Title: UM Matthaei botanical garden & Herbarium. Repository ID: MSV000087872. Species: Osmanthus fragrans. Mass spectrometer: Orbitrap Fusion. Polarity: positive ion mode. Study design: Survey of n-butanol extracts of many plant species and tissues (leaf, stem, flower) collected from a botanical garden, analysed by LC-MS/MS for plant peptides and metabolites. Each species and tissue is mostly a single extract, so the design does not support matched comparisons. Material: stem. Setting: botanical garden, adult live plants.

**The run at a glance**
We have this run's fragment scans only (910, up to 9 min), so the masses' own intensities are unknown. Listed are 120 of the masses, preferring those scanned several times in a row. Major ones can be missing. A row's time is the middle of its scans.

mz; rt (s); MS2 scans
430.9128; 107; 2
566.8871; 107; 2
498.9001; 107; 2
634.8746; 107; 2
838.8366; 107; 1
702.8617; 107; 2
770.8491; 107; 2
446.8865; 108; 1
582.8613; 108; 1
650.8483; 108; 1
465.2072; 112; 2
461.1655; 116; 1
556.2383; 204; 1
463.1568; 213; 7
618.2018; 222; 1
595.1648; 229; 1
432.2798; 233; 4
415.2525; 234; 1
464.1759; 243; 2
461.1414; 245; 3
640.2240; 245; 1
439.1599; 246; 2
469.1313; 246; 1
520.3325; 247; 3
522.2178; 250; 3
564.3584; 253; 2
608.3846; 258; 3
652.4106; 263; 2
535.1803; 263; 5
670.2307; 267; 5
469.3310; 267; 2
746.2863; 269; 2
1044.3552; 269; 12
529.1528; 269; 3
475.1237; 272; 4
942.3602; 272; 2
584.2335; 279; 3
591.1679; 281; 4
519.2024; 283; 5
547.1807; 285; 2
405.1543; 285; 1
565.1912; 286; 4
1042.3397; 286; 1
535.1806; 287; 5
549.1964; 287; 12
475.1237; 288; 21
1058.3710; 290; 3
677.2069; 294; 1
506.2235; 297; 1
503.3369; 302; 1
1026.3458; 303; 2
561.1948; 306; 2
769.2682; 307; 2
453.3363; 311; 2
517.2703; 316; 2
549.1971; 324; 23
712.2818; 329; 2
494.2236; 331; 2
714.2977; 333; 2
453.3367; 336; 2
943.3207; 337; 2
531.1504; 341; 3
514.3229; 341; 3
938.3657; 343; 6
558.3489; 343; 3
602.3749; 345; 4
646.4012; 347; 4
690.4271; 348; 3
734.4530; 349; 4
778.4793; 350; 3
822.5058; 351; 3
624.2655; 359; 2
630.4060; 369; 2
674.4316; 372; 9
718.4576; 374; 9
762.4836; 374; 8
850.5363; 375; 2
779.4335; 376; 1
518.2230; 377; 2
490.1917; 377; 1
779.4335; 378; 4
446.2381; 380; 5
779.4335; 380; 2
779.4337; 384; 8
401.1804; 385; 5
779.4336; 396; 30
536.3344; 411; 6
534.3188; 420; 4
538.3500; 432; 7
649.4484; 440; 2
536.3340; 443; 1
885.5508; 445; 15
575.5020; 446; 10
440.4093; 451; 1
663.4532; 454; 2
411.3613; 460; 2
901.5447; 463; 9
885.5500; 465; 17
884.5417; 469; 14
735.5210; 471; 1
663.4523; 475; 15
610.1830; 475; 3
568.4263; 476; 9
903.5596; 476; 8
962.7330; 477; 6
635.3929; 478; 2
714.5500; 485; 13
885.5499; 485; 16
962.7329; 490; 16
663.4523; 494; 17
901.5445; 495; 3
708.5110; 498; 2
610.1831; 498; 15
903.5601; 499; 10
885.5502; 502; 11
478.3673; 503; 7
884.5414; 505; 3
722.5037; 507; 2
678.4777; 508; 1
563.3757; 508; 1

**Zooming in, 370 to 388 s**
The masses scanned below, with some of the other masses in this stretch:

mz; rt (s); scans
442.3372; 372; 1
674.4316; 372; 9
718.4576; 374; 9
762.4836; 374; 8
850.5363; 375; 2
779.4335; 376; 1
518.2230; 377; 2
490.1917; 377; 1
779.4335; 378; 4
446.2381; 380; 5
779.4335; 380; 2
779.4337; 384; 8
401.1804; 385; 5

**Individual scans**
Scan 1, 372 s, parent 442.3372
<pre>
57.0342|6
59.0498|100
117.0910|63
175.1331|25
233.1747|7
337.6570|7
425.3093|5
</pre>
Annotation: [M+NH4]+ of C21H44O8, probably PPG (7), CC(O)COC(C)COC(C)COC(C)COC(C)COC(C)COC(C)CO. (p = 0.86). Likely class: Organooxygen compounds.
Possible structures for C21H44O8 [M+NH4]+ (probability): PPG (7), CC(O)COC(C)COC(C)COC(C)COC(C)COC(C)COC(C)CO (86%) | CC(O)COCC(C)OCC(C)OCC(C)OCC(C)OCC(C)OCC(C)O (3%) | not listed (11%)
Peak formulas, by exact mass: 425.3093: C21H45O8+ loss of NH3 | 233.1747: C12H25O4+ | 175.1331: C9H19O3+ | 117.0910: C6H13O2+ | 59.0498: C3H7O+ | 57.0342: C3H5O+

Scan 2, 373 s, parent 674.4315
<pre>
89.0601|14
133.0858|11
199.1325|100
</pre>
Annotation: C31H64NO14+; most likely C31H60O14 as [M+NH4]+. No structure assigned. (p = 0.76).
Peak formulas, by exact mass: 199.1325: C11H19O3+ | 133.0858: C6H13O3+ | 89.0601: C4H9O2+

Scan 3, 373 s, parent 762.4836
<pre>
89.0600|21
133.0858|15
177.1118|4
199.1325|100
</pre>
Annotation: Ion formula probably C35H72NO16+. (p = 0.57).
Peak formulas, by exact mass: 199.1325: C11H19O3+ | 177.1118: C8H17O4+ | 133.0858: C6H13O3+ | 89.0600: C4H9O2+

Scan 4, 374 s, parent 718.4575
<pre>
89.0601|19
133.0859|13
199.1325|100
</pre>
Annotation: C33H68NO15+; most likely C33H64O15 as [M+NH4]+. No structure assigned. (p = 0.74).
Peak formulas, by exact mass: 199.1325: C11H19O3+ | 133.0859: C6H13O3+ | 89.0601: C4H9O2+

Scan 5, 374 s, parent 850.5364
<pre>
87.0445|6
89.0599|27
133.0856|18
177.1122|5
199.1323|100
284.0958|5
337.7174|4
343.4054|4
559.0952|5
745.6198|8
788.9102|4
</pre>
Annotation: Low-mass fragments fit 89.0599 C4H9O2+, 87.0445 C4H7O2+.

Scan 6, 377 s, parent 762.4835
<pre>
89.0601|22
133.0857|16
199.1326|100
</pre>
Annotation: Ion formula probably C35H72NO16+. (p = 0.57).
Peak formulas, by exact mass: 199.1326: C11H19O3+ | 133.0857: C6H13O3+ | 89.0601: C4H9O2+

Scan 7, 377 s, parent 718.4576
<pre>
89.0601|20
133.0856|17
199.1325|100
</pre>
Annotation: C33H68NO15+; most likely C33H64O15 as [M+NH4]+. No structure assigned. (p = 0.74).
Peak formulas, by exact mass: 199.1325: C11H19O3+ | 133.0856: C6H13O3+ | 89.0601: C4H9O2+

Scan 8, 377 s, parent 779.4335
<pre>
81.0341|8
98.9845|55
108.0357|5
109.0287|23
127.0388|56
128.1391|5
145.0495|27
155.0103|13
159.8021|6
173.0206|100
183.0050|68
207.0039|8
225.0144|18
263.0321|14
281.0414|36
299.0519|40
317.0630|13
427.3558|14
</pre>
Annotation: Low-mass fragments fit 109.0287 C6H5O2+, 81.0341 C5H5O+.

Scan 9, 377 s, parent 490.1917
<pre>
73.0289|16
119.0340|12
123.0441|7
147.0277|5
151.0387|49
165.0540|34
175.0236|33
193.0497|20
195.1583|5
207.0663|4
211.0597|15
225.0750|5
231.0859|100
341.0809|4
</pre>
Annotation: Ion formula probably C21H32NO12+. (p = 0.79).
Peak formulas, by exact mass: 231.0859: C10H15O6+ | 225.0750: C11H13O5+ | 211.0597: C10H11O5+ | 207.0663: C11H11O4+ | 193.0497: C10H9O4+ | 175.0236: C6H7O6+ | 165.0540: C9H9O3+ | 151.0387: C8H7O3+ | 123.0441: C7H7O2+ | 119.0340: C4H7O4+ | 73.0289: C3H5O2+

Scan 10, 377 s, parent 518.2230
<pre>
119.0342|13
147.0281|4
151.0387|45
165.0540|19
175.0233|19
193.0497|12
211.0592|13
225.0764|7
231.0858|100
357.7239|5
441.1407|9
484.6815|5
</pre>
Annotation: Formula only (level 4): C23H32O12, [M+NH4]+.
Peak formulas, by exact mass: 441.1407: C20H25O11+ | 231.0858: C10H15O6+ | 225.0764: C11H13O5+ | 211.0592: C10H11O5+ | 193.0497: C10H9O4+ | 175.0233: C6H7O6+ | 165.0540: C9H9O3+ | 151.0387: C8H7O3+ | 147.0281: C5H7O5+ | 119.0342: C4H7O4+

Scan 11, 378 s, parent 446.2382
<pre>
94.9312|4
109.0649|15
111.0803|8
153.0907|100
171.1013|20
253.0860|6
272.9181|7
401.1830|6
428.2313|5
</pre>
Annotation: Ion formula probably C21H36NO9+. A better scan would help confirm this. (p = 0.75).
Peak formulas, by exact mass: 401.1830: C19H29O9+ loss of C2H7N | 171.1013: C9H15O3+ | 153.0907: C9H13O2+ | 111.0803: C7H11O+ | 109.0649: C7H9O+

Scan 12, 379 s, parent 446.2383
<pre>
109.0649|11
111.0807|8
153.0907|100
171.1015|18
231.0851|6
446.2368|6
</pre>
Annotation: Ion formula probably C21H36NO9+. A better scan would help confirm this. (p = 0.71).
Possible structures for C21H32O9 [M+NH4]+ (probability): CCCCOCC=Cc1cc(OC)c(OC2OC(CO)C(O)C(O)C2O)c(OC)c1 (31%) | not listed (69%)
Peak formulas, by exact mass: 446.2368: C21H36NO9+ precursor | 171.1015: C9H15O3+ | 153.0907: C9H13O2+ | 111.0807: C7H11O+ | 109.0649: C7H9O+

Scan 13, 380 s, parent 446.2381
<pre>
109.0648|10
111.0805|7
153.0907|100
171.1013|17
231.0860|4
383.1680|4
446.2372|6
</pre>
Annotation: Ion formula probably C21H36NO9+. A better scan would help confirm this. (p = 0.67).
Possible structures for C21H32O9 [M+NH4]+ (probability): CCCCOCC=Cc1cc(OC)c(OC2OC(CO)C(O)C(O)C2O)c(OC)c1 (31%) | not listed (69%)
Peak formulas, by exact mass: 446.2372: C21H36NO9+ precursor | 231.0860: C10H15O6+ | 171.1013: C9H15O3+ | 153.0907: C9H13O2+ | 111.0805: C7H11O+ | 109.0648: C7H9O+

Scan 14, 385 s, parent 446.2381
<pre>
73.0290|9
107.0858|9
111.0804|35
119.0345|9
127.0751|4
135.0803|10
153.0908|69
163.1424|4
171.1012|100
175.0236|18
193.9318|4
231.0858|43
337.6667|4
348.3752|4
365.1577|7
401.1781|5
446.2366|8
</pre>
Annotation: Low-mass fragments fit 107.0858 C8H11+, 73.0290 C3H5O2+.

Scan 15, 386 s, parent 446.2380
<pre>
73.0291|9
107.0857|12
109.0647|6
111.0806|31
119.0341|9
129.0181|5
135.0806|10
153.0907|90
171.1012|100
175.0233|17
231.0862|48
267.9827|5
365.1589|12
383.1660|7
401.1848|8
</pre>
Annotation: Low-mass fragments fit 135.0806 C9H11O+, 111.0806 C7H11O+, 107.0857 C8H11+, 73.0291 C3H5O2+.

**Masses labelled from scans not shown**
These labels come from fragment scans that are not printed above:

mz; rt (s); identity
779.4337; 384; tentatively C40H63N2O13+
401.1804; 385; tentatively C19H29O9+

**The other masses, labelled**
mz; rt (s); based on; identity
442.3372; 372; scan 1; likely PPG (7), C21H44O8 [M+NH4]+, usually a lab contaminant
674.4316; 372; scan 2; probably C31H60O14 [M+NH4]+
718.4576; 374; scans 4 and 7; probably C33H64O15 [M+NH4]+
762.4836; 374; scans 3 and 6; tentatively C35H72NO16+
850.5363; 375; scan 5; unlabelled
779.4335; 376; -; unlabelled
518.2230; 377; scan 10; probably C23H32O12 [M+NH4]+
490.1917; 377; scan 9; tentatively C21H32NO12+
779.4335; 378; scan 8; unlabelled
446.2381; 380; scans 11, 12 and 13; tentatively C21H36NO9+
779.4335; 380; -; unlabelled